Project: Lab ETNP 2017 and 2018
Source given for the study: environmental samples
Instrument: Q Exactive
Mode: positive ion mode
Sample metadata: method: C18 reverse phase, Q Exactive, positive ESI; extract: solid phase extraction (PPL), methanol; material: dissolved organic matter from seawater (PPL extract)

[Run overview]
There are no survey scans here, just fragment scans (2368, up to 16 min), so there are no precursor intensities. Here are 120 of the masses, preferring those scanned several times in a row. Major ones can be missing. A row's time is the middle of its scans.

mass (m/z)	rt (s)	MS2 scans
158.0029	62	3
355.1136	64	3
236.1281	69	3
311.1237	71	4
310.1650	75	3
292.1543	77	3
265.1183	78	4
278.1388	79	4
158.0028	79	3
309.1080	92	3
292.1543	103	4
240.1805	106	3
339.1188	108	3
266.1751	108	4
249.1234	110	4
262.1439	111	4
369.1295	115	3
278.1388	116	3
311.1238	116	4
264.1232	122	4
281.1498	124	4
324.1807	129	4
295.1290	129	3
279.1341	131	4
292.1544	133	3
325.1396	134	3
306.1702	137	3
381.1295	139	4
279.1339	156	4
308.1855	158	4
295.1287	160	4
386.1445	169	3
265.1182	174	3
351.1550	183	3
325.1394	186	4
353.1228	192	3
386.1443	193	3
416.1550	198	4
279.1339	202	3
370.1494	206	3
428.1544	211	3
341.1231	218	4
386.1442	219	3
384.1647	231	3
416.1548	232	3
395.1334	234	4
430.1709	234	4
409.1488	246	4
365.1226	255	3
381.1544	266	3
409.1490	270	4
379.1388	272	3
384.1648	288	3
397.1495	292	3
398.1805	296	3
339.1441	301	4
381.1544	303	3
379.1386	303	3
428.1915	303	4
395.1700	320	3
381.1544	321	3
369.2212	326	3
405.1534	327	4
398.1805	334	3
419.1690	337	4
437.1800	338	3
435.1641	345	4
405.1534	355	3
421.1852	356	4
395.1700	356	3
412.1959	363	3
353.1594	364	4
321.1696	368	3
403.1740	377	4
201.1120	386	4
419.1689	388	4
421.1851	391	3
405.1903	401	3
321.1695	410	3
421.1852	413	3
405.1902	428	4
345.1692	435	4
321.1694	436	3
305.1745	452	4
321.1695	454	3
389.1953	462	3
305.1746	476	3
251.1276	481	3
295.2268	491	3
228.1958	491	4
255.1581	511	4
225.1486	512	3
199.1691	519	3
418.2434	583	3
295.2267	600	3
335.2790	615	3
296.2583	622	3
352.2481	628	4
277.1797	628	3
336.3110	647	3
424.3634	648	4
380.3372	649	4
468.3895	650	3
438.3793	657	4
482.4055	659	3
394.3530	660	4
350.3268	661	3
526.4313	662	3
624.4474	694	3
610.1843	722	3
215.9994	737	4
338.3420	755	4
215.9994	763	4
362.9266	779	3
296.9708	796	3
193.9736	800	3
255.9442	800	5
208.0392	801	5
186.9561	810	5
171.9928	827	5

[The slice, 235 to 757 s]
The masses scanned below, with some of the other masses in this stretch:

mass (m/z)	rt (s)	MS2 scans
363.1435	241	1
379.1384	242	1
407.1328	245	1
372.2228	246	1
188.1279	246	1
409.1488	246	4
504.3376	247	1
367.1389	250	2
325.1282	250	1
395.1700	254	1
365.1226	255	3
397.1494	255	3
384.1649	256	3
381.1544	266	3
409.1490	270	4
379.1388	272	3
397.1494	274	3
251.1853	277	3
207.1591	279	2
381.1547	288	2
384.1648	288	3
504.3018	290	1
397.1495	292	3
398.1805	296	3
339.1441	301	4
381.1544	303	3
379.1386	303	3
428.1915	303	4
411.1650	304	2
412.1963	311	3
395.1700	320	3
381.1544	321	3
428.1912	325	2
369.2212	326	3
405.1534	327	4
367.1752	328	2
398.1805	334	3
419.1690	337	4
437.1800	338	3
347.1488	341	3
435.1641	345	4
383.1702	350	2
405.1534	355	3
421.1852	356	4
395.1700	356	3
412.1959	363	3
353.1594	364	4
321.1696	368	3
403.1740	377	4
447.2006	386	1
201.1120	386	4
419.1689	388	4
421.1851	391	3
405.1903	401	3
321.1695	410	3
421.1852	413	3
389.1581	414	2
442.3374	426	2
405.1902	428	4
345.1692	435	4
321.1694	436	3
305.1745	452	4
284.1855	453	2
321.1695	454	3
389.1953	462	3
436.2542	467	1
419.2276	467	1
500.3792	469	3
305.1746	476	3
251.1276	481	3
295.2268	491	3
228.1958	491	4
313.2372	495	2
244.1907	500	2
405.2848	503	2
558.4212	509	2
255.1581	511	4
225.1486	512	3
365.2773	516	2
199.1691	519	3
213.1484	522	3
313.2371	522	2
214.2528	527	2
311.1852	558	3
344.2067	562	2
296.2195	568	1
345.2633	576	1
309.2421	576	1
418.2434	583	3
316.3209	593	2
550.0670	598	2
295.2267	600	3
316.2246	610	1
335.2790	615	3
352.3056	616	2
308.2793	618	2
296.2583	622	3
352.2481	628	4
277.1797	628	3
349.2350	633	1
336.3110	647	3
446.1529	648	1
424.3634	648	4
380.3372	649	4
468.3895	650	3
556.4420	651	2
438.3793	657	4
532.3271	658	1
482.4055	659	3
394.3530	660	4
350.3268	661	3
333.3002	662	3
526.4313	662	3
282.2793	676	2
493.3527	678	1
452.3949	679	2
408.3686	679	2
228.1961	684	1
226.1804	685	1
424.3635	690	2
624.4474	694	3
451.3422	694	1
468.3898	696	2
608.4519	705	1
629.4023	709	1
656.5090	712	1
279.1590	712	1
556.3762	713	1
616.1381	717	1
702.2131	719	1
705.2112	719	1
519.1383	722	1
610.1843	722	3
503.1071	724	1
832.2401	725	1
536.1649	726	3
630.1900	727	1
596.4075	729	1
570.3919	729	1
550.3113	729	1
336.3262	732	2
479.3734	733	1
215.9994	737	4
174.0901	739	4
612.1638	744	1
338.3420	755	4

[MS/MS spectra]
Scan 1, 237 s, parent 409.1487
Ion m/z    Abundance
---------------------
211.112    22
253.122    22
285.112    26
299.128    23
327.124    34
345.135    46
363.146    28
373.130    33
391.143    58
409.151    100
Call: Composition C20H25O9+; not identified further. Confidence 1.00.
Fragment ions: m/z 211.112 C15H15O+ | m/z 253.122 C17H17O2+ | m/z 285.112 C17H17O4+ | m/z 299.128 C18H19O4+ | m/z 327.124 C19H19O5+ | m/z 409.151 precursor

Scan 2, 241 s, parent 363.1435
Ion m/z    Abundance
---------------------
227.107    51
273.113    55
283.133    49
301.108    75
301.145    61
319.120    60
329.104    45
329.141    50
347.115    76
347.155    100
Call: Likely formula C19H22O7 ([M+H]+, ion C19H23O7+). Confidence 0.79.
Fragment ions: m/z 227.107 C15H15O2+ | m/z 273.113 C16H17O4+ (C3H6O3 lost) | m/z 283.133 C18H19O3+ (CH4O4 lost)

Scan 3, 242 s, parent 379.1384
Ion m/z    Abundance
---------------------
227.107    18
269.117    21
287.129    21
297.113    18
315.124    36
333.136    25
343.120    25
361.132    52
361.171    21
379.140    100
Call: Composition C19H23O8+; not identified further. Confidence 0.98.
Fragment ions: m/z 227.107 C15H15O2+ | m/z 269.117 C17H17O3+ | m/z 297.113 C18H17O4+ | m/z 315.124 C18H19O5+ (CH2O2 + H2O lost) | m/z 379.140 precursor

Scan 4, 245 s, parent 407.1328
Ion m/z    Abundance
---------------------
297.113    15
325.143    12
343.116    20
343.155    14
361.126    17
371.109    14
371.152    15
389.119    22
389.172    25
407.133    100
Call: Likely calcium adduct ion: CaC18H27N2O4S+. Confidence 0.54.

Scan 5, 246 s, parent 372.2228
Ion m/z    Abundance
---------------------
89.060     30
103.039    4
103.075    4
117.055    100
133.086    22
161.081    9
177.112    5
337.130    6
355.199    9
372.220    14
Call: [M+NH4]+ of C15H30O9, probably COC(=O)COCCOCCOCCOCCOCCOCCO. Confidence 0.73.
Chance of each structure for C15H30O9 [M+NH4]+: COC(=O)COCCOCCOCCOCCOCCOCCO 73% | O=C(O)CCOCCOCCOCCOCCOCCOCCO 5% | other 22%
Fragment ions: m/z 89.060 C4H9O2+ | m/z 117.055 C5H9O3+ | m/z 133.086 C6H13O3+ | m/z 161.081 C7H13O4+ | m/z 177.112 C8H17O4+ | m/z 372.220 precursor

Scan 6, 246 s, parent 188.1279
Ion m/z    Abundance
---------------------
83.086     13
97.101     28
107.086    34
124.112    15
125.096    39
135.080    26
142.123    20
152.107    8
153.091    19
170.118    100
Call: Tentatively 9-amino-9-oxononanoic acid, NC(=O)CCCCCCCC(=O)O (C9H17NO3, [M+H]+). Confidence 0.53.
Chance of each structure for C9H17NO3 [M+H]+: 9-amino-9-oxononanoic acid, NC(=O)CCCCCCCC(=O)O 53% | 8-amino-7-oxononanoic acid, CC(N)C(=O)CCCCCC(=O)O 7% | 8-amino-2-methyl-8-oxooctanoic acid, CC(CCCCCC(N)=O)C(=O)O 5% | other 35%
Fragment ions: m/z 83.086 C6H11+ | m/z 97.101 C7H13+ (C2H5NO3 lost) | m/z 107.086 C8H11+ | m/z 124.112 C8H14N+ (CH2O2 + H2O lost) | m/z 125.096 C8H13O+ (CH5NO2 lost) | m/z 135.080 C9H11O+ (2 H2O + NH3 lost) | m/z 142.123 C8H16NO+ (CH2O2 lost) | m/z 152.107 C9H14NO+ (2 H2O lost) | m/z 153.091 C9H13O2+ (H2O + NH3 lost) | m/z 170.118 C9H16NO2+ (H2O lost)

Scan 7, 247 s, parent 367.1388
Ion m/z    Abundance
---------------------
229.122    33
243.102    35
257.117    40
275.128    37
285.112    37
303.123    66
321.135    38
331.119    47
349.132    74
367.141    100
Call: Likely formula C18H22O8 ([M+H]+, ion C18H23O8+). Confidence 0.87.
Fragment ions: m/z 229.122 C15H17O2+ | m/z 243.102 C15H15O3+ | m/z 257.117 C16H17O3+ | m/z 275.128 C16H19O4+ (C2H4O4 lost) | m/z 285.112 C17H17O4+ | m/z 303.123 C17H19O5+ (CH2O2 + H2O lost) | m/z 331.119 C18H19O6+ (2 H2O lost) | m/z 367.141 precursor

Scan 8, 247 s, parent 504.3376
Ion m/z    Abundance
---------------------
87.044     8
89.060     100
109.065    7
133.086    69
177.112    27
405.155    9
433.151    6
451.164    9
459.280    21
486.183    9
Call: Likely formula C22H46O11 ([M+NH4]+, ion C22H50NO11+). Confidence 0.92.
Fragment ions: m/z 87.044 C4H7O2+ | m/z 89.060 C4H9O2+ | m/z 109.065 C7H9O+ | m/z 133.086 C6H13O3+ | m/z 177.112 C8H17O4+ | m/z 459.280 C20H43O11+ (C2H7N lost)

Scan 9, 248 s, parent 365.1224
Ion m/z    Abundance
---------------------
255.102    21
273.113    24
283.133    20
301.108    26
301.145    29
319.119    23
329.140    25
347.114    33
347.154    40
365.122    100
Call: Best ion formula, uncertain: C18H21O8+. Confidence 0.85.
Fragment ions: m/z 255.102 C16H15O3+ | m/z 273.113 C16H17O4+ (C2H4O4 lost) | m/z 301.108 C17H17O5+ (CH2O2 + H2O lost) | m/z 365.122 precursor

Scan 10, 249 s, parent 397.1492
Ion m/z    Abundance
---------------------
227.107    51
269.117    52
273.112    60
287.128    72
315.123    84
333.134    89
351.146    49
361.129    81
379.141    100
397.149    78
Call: Likely formula C19H24O9 ([M+H]+, ion C19H25O9+). Confidence 0.96.
Fragment ions: m/z 227.107 C15H15O2+ | m/z 269.117 C17H17O3+ | m/z 273.112 C16H17O4+ | m/z 287.128 C17H19O4+ | m/z 315.123 C18H19O5+ | m/z 333.134 C18H21O6+ (CH2O2 + H2O lost) | m/z 361.129 C19H21O7+ (2 H2O lost) | m/z 397.149 precursor

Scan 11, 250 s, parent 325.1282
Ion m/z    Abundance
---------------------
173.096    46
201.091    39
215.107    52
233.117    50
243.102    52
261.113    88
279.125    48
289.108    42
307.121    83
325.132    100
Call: Precursor loses 2 H2O to 289.108, CH2O2 + H2O to 261.113.

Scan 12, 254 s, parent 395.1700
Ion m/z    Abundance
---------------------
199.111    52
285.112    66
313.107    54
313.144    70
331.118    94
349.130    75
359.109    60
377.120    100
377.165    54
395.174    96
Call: Likely formula C20H26O8 ([M+H]+, ion C20H27O8+). Confidence 0.96.
Fragment ions: m/z 199.111 C14H15O+ | m/z 285.112 C17H17O4+ | m/z 313.107 C18H17O5+ | m/z 313.144 C19H21O4+ | m/z 331.118 C18H19O6+ | m/z 395.174 precursor

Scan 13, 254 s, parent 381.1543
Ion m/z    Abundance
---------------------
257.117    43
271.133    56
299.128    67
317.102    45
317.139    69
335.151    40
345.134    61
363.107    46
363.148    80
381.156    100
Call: Likely formula C19H24O8 ([M+H]+, ion C19H25O8+). Confidence 0.99.
Fragment ions: m/z 257.117 C16H17O3+ | m/z 271.133 C17H19O3+ | m/z 299.128 C18H19O4+ | m/z 317.102 C17H17O6+ | m/z 317.139 C18H21O5+ (CH2O2 + H2O lost) | m/z 345.134 C19H21O6+ (2 H2O lost) | m/z 381.156 precursor

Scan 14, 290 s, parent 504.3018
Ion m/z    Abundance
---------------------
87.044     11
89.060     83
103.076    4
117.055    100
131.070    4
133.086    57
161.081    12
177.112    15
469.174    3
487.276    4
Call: Likely formula C21H42O12 ([M+NH4]+, ion C21H46NO12+). Confidence 0.93.
Chance of each structure for C21H42O12 [M+NH4]+: O=C(O)CCOCCOCCOCCOCCOCCOCCOCCOCCOCCO 12% | COC(=O)COCCOCCOCCOCCOCCOCCOCCOCCOCCO 7% | other 81%
Fragment ions: m/z 87.044 C4H7O2+ | m/z 89.060 C4H9O2+ | m/z 117.055 C5H9O3+ | m/z 133.086 C6H13O3+ | m/z 161.081 C7H13O4+ | m/z 177.112 C8H17O4+

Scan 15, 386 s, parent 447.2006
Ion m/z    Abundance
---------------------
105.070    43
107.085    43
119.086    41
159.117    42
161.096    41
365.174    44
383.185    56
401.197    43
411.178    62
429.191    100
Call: Composition C24H31O8+; not identified further. Confidence 0.93.
Fragment ions: m/z 105.070 C8H9+ | m/z 107.085 C8H11+ | m/z 119.086 C9H11+ | m/z 159.117 C12H15+ | m/z 161.096 C11H13O+ | m/z 365.174 C23H25O4+ | m/z 383.185 C23H27O5+ (CH2O2 + H2O lost) | m/z 401.197 C23H29O6+ (CH2O2 lost) | m/z 429.191 C24H29O7+ (H2O lost)

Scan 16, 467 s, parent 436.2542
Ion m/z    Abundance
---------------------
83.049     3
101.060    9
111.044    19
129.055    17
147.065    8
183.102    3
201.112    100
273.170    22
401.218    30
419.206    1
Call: Composition C20H38NO9+; not identified further. Confidence 1.00.
Fragment ions: m/z 101.060 C5H9O2+ | m/z 111.044 C6H7O2+ | m/z 129.055 C6H9O3+ | m/z 147.065 C6H11O4+ | m/z 201.112 C10H17O4+ | m/z 273.170 C14H25O5+ | m/z 401.218 C20H33O8+ (H2O + NH3 lost)

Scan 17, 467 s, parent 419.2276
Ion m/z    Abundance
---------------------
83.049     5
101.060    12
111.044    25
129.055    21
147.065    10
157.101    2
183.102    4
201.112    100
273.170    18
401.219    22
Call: Likely (AA-BD)2 linear, O=C(O)CCCCC(=O)OCCCCOC(=O)CCCCC(=O)OCCCCO or a close isomer (C20H34O9, [M+H]+). Confidence 0.72.
Chance of each structure for C20H34O9 [M+H]+: (AA-BD)2 linear, O=C(O)CCCCC(=O)OCCCCOC(=O)CCCCC(=O)OCCCCO 18% | other 82%
Fragment ions: m/z 83.049 C5H7O+ | m/z 101.060 C5H9O2+ | m/z 111.044 C6H7O2+ | m/z 129.055 C6H9O3+ | m/z 147.065 C6H11O4+ | m/z 201.112 C10H17O4+ | m/z 273.170 C14H25O5+

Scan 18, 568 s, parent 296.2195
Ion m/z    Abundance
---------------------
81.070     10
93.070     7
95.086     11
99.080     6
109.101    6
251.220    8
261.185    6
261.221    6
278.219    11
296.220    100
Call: Composition C15H31NNaO3+; not identified further. Another ion of the same compound would help confirm this. Confidence 0.91.
Fragment ions: m/z 81.070 C6H9+ | m/z 93.070 C7H9+ | m/z 95.086 C7H11+ | m/z 99.080 C6H11O+ | m/z 109.101 C8H13+ | m/z 296.220 precursor

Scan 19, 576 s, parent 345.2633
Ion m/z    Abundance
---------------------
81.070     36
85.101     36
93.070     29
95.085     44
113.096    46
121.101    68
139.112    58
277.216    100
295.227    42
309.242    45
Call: A weak lead: FA 18:1;O3 methyl ester, C19H36O5, [M+H]+. Confidence 0.54.
Fragment ions: m/z 81.070 C6H9+ | m/z 85.101 C6H13+ | m/z 93.070 C7H9+ | m/z 95.085 C7H11+ | m/z 113.096 C7H13O+ | m/z 121.101 C9H13+ | m/z 139.112 C9H15O+ | m/z 277.216 C18H29O2+ | m/z 295.227 C18H31O3+ | m/z 309.242 C19H33O3+ (2 H2O lost)

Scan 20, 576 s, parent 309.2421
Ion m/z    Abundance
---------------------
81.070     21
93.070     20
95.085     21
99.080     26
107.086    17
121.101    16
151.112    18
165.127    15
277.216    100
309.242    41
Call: Comes out with scan 19, and the two masses fit one molecule, C19H36O5, as [M+H]+ there and [M+H-2H2O]+ here. The ion is then C19H33O3+.
Fragment ions: m/z 81.070 C6H9+ | m/z 93.070 C7H9+ | m/z 95.085 C7H11+ | m/z 99.080 C6H11O+ | m/z 107.086 C8H11+ | m/z 121.101 C9H13+ | m/z 151.112 C10H15O+ | m/z 165.127 C11H17O+ | m/z 277.216 C18H29O2+ (CH4O lost) | m/z 309.242 precursor

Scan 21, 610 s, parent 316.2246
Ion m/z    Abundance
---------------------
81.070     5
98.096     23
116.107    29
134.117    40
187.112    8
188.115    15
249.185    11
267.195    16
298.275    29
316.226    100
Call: Composition C18H31NNaO2+; not identified further. Another ion of the same compound would help confirm this. Confidence 0.91.
Fragment ions: m/z 81.070 C6H9+ | m/z 98.096 C6H12N+ | m/z 116.107 C6H14NO+ | m/z 134.117 C6H16NO2+ | m/z 249.185 C16H25O2+ (C2H6NNa lost) | m/z 316.226 precursor

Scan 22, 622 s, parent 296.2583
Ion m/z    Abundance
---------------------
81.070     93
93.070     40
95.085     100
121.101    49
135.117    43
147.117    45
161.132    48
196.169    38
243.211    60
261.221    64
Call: Level 3: related to FA 18:3, with +H3N (+17.0265 Da). Ion formula C18H34NO2+. The link is tentative.
Fragment ions: m/z 81.070 C6H9+ | m/z 93.070 C7H9+ | m/z 95.085 C7H11+ | m/z 121.101 C9H13+ | m/z 135.117 C10H15+ | m/z 147.117 C11H15+ | m/z 161.132 C12H17+ | m/z 196.169 C12H22NO+ | m/z 243.211 C18H27+ (2 H2O + NH3 lost) | m/z 261.221 C18H29O+ (H2O + NH3 lost)

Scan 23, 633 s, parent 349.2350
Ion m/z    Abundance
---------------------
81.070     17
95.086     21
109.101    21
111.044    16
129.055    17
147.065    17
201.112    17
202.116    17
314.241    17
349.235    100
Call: Composition C19H34NaO4+; not identified further. Another ion of the same compound would help confirm this. Confidence 0.94.
Fragment ions: m/z 81.070 C6H9+ | m/z 95.086 C7H11+ | m/z 109.101 C8H13+ | m/z 111.044 C6H7O2+ | m/z 129.055 C6H9O3+ | m/z 147.065 C6H11O4+ | m/z 201.112 C10H17O4+ | m/z 349.235 precursor

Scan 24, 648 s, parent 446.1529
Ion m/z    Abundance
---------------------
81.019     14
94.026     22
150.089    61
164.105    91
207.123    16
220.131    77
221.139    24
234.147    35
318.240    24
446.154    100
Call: Unassigned.

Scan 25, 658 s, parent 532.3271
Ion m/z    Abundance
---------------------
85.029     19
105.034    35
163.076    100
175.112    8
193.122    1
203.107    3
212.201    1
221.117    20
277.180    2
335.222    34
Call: Composition C30H46NO7+; not identified further. Confidence 0.98.
Fragment ions: m/z 85.029 C4H5O2+ | m/z 105.034 C7H5O+ | m/z 163.076 C10H11O2+ | m/z 175.112 C12H15O+ | m/z 221.117 C13H17O3+ | m/z 335.222 C20H31O4+

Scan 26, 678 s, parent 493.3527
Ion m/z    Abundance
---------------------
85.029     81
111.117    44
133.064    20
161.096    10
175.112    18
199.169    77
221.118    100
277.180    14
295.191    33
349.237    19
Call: Best ion formula, uncertain: C29H49O6+. Confidence 0.83.
Fragment ions: m/z 85.029 C4H5O2+ | m/z 111.117 C8H15+ | m/z 133.064 C9H9O+ | m/z 161.096 C11H13O+ | m/z 175.112 C12H15O+ | m/z 199.169 C12H23O2+ | m/z 221.118 C13H17O3+ | m/z 277.180 C17H25O3+ | m/z 295.191 C17H27O4+ | m/z 349.237 C21H33O4+

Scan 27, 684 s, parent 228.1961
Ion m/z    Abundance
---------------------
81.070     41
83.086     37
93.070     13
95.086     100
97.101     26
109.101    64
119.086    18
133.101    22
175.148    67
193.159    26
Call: Composition C13H26NO2+; not identified further. Confidence 1.00. Likely class: Fatty Acyls.
Fragment ions: m/z 81.070 C6H9+ | m/z 83.086 C6H11+ | m/z 93.070 C7H9+ | m/z 95.086 C7H11+ | m/z 97.101 C7H13+ | m/z 109.101 C8H13+ | m/z 119.086 C9H11+ | m/z 133.101 C10H13+ | m/z 175.148 C13H19+ (2 H2O + NH3 lost) | m/z 193.159 C13H21O+ (H2O + NH3 lost)

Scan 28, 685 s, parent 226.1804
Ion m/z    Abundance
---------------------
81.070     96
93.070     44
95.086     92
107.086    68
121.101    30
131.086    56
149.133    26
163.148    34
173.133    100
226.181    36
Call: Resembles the [M+H-H2O]+ spectrum of Brassylic acid (O=C(O)CCCCCCCCCCCC(=O)O, m/z 227.1642); the precursor differs by +HN -O. That gives C13H24NO2+. Most simply O replaced by NH (such as acid to amide), position undetermined. The link is tentative.
Fragment ions: m/z 81.070 C6H9+ | m/z 93.070 C7H9+ | m/z 95.086 C7H11+ | m/z 107.086 C8H11+ | m/z 121.101 C9H13+ | m/z 131.086 C10H11+ | m/z 149.133 C11H17+ (C2H7NO2 lost) | m/z 163.148 C12H19+ (CH5NO2 lost) | m/z 173.133 C13H17+ (2 H2O + NH3 lost) | m/z 226.181 precursor

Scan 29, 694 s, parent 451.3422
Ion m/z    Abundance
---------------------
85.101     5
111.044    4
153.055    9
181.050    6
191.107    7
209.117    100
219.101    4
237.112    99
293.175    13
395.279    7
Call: Precursor ion composition C27H47O5+; no structure assigned.
Fragment ions: m/z 85.101 C6H13+ | m/z 111.044 C6H7O2+ | m/z 153.055 C8H9O3+ | m/z 181.050 C9H9O4+ | m/z 191.107 C12H15O2+ | m/z 209.117 C12H17O3+ | m/z 237.112 C13H17O4+ | m/z 293.175 C17H25O4+ | m/z 395.279 C23H39O5+ (C4H8 lost)

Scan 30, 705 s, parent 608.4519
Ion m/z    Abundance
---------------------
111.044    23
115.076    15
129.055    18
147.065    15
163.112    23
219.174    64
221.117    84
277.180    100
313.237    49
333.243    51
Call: Likely formula C35H58O7 ([M+NH4]+, ion C35H62NO7+). Confidence 0.96.
Fragment ions: m/z 111.044 C6H7O2+ | m/z 115.076 C6H11O2+ | m/z 129.055 C6H9O3+ | m/z 147.065 C6H11O4+ | m/z 163.112 C11H15O+ | m/z 219.174 C15H23O+ | m/z 221.117 C13H17O3+ | m/z 277.180 C17H25O3+ | m/z 313.237 C18H33O4+ | m/z 333.243 C21H33O3+

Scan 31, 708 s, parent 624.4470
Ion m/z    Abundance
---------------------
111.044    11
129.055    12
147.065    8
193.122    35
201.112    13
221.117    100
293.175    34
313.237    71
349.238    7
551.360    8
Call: Best ion formula, uncertain: C35H62NO8+. Confidence 0.51.
Fragment ions: m/z 111.044 C6H7O2+ | m/z 129.055 C6H9O3+ | m/z 147.065 C6H11O4+ | m/z 193.122 C12H17O2+ | m/z 201.112 C10H17O4+ | m/z 221.117 C13H17O3+ | m/z 293.175 C17H25O4+ | m/z 313.237 C18H33O4+ | m/z 349.238 C21H33O4+ | m/z 551.360 C31H51O8+ (C4H11N lost)

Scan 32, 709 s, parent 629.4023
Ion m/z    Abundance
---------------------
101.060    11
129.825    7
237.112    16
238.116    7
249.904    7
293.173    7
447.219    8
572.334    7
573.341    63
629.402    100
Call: Best ion formula, uncertain: C35H58NaO8+. Confidence 0.87.
Fragment ions: m/z 101.060 C5H9O2+ | m/z 237.112 C13H17O4+ | m/z 293.173 C15H26NaO4+ | m/z 572.334 C31H49NaO8+• | m/z 573.341 C31H50NaO8+ (C4H8 lost) | m/z 629.402 precursor

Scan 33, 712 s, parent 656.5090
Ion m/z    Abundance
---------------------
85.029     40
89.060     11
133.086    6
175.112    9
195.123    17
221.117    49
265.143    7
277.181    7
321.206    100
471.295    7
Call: Tentative formulas, best first: C37H70NO8+ 0.71. If C37H70NO8+: fragment formulas: 471.295 C25H43O8+, 321.206 C19H29O4+, 265.143 C15H21O4+, 221.117 C13H17O3+, 195.123 C8H19O5+, 175.112 C12H15O+, 85.029 C4H5O2+.

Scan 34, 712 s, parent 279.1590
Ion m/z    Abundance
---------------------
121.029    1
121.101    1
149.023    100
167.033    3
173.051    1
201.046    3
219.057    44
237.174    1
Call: Likely Dibutyl phthalate, CCCCOC(=O)c1ccccc1C(=O)OCCCC or a close isomer (C16H22O4, [M+H]+). Confidence 0.81. Likely class: Benzene and substituted derivatives.
Fragment ions: m/z 149.023 C8H5O3+

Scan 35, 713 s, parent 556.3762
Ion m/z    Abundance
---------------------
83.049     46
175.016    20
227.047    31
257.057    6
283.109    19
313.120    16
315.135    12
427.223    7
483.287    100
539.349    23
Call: Precursor loses NH3 to 539.349. Tentative formulas, best first: C30H55NO6P+ 0.53. If C30H55NO6P+: peaks explained: 539.349 C30H52O6P+, 483.287 C26H44O6P+, 427.223 C22H36O6P+, 315.135 C15H24O5P+, 313.120 C15H22O5P+, 283.109 C14H20O4P+, 257.057 C11H14O5P+, 227.047 C10H12O4P+, 175.016 C6H8O4P+, 83.049 C5H7O+.

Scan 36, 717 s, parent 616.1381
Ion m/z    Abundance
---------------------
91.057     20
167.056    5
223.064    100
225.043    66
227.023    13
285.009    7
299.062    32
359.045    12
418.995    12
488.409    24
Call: Reads as siloxane background ion. Confidence 0.95.

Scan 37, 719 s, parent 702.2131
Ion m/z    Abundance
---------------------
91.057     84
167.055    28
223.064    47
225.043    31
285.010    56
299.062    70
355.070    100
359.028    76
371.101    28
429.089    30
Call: Reads as siloxane background ion. Confidence 0.95.

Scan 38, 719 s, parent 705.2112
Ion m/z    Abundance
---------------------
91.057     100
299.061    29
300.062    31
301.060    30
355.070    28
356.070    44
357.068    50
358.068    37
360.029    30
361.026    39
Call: Unknown.

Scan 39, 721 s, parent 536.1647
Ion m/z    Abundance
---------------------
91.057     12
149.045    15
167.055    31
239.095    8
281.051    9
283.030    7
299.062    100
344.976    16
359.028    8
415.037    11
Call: Reads as siloxane background ion. Confidence 0.95.

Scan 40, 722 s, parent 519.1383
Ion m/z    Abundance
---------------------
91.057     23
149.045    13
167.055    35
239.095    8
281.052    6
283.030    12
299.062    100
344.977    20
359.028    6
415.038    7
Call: Reads as siloxane background ion. Confidence 0.95.

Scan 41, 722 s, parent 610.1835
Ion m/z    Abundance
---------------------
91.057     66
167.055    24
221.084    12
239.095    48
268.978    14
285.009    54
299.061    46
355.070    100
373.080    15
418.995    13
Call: Reads as siloxane background ion. Confidence 0.95.

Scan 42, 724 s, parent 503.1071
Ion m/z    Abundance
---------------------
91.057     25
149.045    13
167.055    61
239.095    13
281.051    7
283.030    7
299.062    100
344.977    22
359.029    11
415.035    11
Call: Reads as siloxane background ion. Confidence 0.95.

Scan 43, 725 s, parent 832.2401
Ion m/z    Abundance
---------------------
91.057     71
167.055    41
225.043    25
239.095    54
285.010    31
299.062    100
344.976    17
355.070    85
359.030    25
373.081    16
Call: Reads as siloxane background ion. Confidence 0.95.

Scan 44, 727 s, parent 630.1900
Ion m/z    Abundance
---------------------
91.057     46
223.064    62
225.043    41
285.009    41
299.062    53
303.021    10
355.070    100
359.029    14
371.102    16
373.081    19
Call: Reads as siloxane background ion. Confidence 0.95.

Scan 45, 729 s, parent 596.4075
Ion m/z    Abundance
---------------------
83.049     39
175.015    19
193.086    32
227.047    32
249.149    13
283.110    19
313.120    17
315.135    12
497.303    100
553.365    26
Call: Tentative formulas, best first: C33H59NO6P+ 0.86. Top candidate: [M+H]+ of C33H58NO6P. If C33H59NO6P+: peaks explained: 553.365 C31H54O6P+, 497.303 C27H46O6P+, 315.135 C15H24O5P+, 313.120 C15H22O5P+, 283.110 C14H20O4P+, 249.149 C15H21O3+, 227.047 C10H12O4P+, 193.086 C11H13O3+, 175.015 C6H8O4P+, 83.049 C5H7O+.

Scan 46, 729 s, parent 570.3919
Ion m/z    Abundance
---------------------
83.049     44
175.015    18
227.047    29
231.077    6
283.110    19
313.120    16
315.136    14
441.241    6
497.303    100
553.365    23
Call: Precursor loses NH3 to 553.365. Tentative formulas, best first: C31H57NO6P+ 0.51. If C31H57NO6P+: fragments: 553.365 C31H54O6P+, 497.303 C27H46O6P+, 441.241 C23H38O6P+, 315.136 C15H24O5P+, 313.120 C15H22O5P+, 283.110 C14H20O4P+, 231.077 C10H16O4P+, 227.047 C10H12O4P+, 175.015 C6H8O4P+, 83.049 C5H7O+.

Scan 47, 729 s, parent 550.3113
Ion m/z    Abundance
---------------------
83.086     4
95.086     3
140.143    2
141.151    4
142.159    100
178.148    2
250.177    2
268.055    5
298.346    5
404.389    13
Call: Tentative formulas, best first: C24H50NNaO9P+ 0.78. Top candidate: [M+Na]+ of C24H50NO9P. If C24H50NNaO9P+: fragments: 298.346 C20H44N+, 268.055 C6H16NNaO7P+, 142.159 C9H20N+.

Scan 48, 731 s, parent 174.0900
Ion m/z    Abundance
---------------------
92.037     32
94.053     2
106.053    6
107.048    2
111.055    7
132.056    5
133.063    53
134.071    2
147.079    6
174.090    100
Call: Precursor loses HCN to 147.079. Low-mass fragments fit 132.056 C7H6N3+.

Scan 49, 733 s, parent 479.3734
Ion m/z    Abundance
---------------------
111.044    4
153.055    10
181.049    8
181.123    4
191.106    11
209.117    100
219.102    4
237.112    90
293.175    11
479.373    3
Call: Likely formula C29H50O5 ([M+H]+, ion C29H51O5+). Confidence 0.86.
Fragment ions: m/z 111.044 C6H7O2+ | m/z 153.055 C8H9O3+ | m/z 181.049 C9H9O4+ | m/z 191.106 C12H15O2+ | m/z 209.117 C12H17O3+ | m/z 237.112 C13H17O4+ | m/z 293.175 C17H25O4+ | m/z 479.373 precursor

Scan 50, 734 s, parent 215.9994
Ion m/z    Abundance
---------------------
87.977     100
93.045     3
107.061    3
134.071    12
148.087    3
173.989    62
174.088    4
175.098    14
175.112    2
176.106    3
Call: Precursor loses C2H2O to 173.989.

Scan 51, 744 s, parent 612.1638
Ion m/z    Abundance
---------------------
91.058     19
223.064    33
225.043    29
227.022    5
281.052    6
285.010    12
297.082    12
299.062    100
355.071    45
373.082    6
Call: Reads as siloxane background ion. Confidence 0.95.

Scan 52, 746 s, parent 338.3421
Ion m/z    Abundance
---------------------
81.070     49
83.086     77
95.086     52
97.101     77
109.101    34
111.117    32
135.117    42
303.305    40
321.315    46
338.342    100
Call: Likely formula C22H43NO ([M+H]+, ion C22H44NO+). Confidence 0.98. Likely class: Fatty Acyls.
Fragment ions: m/z 81.070 C6H9+ | m/z 83.086 C6H11+ | m/z 95.086 C7H11+ | m/z 97.101 C7H13+ | m/z 109.101 C8H13+ | m/z 111.117 C8H15+ | m/z 135.117 C10H15+ | m/z 303.305 C22H39+ (H2O + NH3 lost) | m/z 321.315 C22H41O+ (NH3 lost) | m/z 338.342 precursor

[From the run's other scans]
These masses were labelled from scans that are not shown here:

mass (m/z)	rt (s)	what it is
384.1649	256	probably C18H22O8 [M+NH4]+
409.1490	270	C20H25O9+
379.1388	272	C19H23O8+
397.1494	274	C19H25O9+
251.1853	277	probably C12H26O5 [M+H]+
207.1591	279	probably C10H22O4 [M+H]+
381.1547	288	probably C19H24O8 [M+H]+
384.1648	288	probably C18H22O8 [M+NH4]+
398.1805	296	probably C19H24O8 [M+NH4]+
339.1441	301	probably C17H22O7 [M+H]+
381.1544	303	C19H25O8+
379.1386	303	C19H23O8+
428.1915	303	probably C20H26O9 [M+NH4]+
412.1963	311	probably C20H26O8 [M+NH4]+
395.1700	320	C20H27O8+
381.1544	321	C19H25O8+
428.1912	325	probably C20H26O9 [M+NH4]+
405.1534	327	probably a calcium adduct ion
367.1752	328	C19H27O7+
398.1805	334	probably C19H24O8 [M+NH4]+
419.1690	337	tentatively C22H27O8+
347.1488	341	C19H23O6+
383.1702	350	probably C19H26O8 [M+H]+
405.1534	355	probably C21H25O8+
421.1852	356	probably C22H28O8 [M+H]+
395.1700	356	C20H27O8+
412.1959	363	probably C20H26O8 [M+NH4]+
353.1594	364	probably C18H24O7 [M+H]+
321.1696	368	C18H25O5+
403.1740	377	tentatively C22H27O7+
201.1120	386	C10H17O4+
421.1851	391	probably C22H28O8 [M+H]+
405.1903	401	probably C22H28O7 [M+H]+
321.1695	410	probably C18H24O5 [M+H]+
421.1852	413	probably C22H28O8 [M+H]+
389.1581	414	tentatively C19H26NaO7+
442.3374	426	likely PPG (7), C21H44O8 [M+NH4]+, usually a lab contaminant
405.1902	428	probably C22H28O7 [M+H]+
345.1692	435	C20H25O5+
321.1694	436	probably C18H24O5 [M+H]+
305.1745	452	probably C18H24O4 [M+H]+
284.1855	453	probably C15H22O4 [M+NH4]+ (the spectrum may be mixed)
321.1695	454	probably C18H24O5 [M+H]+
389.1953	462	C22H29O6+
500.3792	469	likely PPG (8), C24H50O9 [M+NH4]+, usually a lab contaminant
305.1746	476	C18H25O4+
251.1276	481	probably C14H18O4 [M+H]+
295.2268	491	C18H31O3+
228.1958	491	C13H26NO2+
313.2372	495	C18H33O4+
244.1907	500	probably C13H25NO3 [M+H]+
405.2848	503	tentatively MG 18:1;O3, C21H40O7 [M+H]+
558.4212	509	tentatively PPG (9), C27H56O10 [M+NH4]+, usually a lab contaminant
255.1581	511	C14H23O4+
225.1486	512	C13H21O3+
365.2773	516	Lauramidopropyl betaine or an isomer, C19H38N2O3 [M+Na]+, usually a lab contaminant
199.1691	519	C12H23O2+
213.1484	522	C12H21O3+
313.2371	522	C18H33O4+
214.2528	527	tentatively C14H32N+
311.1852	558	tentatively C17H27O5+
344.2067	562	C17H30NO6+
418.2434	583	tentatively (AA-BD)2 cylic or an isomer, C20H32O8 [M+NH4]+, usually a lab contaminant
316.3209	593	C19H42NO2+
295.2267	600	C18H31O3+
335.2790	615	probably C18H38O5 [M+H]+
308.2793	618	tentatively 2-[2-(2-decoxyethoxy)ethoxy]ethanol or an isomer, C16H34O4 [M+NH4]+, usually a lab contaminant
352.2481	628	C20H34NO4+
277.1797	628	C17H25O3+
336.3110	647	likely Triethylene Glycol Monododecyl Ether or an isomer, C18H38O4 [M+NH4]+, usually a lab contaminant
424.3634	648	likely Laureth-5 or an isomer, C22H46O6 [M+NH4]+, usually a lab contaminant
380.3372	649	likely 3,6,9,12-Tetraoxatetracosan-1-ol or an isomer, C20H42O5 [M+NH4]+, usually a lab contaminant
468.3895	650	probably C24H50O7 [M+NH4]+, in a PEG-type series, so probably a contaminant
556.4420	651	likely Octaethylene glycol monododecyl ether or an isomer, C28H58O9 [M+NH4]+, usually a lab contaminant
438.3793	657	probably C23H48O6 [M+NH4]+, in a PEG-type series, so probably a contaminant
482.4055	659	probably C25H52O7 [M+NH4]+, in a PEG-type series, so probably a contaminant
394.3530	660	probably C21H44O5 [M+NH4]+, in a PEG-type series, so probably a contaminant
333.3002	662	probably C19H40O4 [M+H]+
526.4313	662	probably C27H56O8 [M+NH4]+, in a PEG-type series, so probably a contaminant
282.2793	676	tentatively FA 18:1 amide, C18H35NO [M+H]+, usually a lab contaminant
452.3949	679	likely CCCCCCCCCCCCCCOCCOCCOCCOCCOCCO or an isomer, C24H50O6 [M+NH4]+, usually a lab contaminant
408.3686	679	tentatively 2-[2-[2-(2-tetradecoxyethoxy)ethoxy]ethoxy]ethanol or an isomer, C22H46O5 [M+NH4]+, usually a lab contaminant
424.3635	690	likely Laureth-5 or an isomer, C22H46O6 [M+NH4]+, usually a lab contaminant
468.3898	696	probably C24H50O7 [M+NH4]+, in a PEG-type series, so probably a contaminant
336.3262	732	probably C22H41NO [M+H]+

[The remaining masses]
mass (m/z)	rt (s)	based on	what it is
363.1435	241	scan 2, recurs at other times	probably C19H22O7 [M+H]+ (perhaps background, or a peak's tail)
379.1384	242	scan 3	C19H23O8+
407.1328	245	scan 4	probably a calcium adduct ion
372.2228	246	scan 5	likely COC(=O)COCCOCCOCCOCCOCCOCCO, C15H30O9 [M+NH4]+, usually a lab contaminant
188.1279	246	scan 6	tentatively 9-amino-9-oxononanoic acid, C9H17NO3 [M+H]+
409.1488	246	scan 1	C20H25O9+
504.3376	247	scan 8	probably C22H46O11 [M+NH4]+
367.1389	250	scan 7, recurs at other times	probably C18H22O8 [M+H]+ (perhaps background, or a peak's tail)
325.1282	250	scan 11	unknown
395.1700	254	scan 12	probably C20H26O8 [M+H]+
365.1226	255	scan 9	tentatively C18H21O8+
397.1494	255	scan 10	probably C19H24O9 [M+H]+
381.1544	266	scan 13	probably C19H24O8 [M+H]+
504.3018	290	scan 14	probably C21H42O12 [M+NH4]+, in a PEG-type series, so probably a contaminant
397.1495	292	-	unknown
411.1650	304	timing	probably [M+H]+ of the molecule that gives 428.1915 (C20H26O9)
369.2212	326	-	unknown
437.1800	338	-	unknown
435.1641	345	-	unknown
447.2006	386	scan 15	C24H31O8+
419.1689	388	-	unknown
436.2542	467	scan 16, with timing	probably [M+NH4]+ of the molecule that gives 419.2276 (likely (AA-BD)2 linear or an isomer), usually a lab contaminant
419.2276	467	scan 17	likely (AA-BD)2 linear or an isomer, C20H34O9 [M+H]+, usually a lab contaminant
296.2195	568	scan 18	probably C15H31NNaO3+
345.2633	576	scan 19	tentatively FA 18:1;O3 methyl ester, C19H36O5 [M+H]+
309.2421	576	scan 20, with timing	probably [M+H-2H2O]+ of the molecule that gives 345.2633 (tentatively FA 18:1;O3 methyl ester)
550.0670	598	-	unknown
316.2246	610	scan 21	probably C18H31NNaO2+
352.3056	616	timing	probably [M+NH4]+ of the molecule that gives 335.2790 (C18H38O5)
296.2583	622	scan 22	C18H34NO2+
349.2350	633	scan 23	probably C19H34NaO4+
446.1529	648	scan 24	unknown
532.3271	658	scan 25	C30H46NO7+
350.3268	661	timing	probably [M+NH4]+ of the molecule that gives 333.3002 (C19H40O4)
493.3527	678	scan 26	tentatively C29H49O6+
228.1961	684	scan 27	C13H26NO2+
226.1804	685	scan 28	C13H24NO2+
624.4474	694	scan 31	tentatively C35H62NO8+
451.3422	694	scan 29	C27H47O5+
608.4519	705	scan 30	probably C35H58O7 [M+NH4]+
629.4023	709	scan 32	tentatively C35H58NaO8+
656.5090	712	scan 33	unknown
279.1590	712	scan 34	likely Dibutyl phthalate or an isomer, C16H22O4 [M+H]+, usually a lab contaminant
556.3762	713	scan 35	unknown
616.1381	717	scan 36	probably a siloxane background ion
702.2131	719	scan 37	probably a siloxane background ion
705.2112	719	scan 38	unknown
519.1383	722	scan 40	probably a siloxane background ion
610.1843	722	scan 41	probably a siloxane background ion
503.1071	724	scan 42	probably a siloxane background ion
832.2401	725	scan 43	probably a siloxane background ion
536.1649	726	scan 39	probably a siloxane background ion
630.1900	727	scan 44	probably a siloxane background ion
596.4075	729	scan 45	unknown
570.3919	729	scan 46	unknown
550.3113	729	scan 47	unknown
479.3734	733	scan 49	probably C29H50O5 [M+H]+
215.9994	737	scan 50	unknown
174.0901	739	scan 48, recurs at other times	unknown (perhaps background, or a peak's tail)
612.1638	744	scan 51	probably a siloxane background ion
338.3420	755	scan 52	probably C22H43NO [M+H]+

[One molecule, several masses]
- At 303 s, 2 masses probably come from one molecule, C20H26O9: 428.1915 [M+NH4]+ and 411.1650 [M+H]+.
- At 467 s, 2 masses probably come from one molecule, likely (AA-BD)2 linear or an isomer (C20H34O9), usually a lab contaminant: 419.2276 [M+H]+ and 436.2542 [M+NH4]+.
- At 576 s, 2 masses probably come from one molecule, tentatively FA 18:1;O3 methyl ester (C19H36O5): 345.2633 [M+H]+ and 309.2421 [M+H-2H2O]+.
- At 615 s, 2 masses probably come from one molecule, C18H38O5: 335.2790 [M+H]+ and 352.3056 [M+NH4]+.
- At 662 s, 2 masses probably come from one molecule, C19H40O4: 333.3002 [M+H]+ and 350.3268 [M+NH4]+.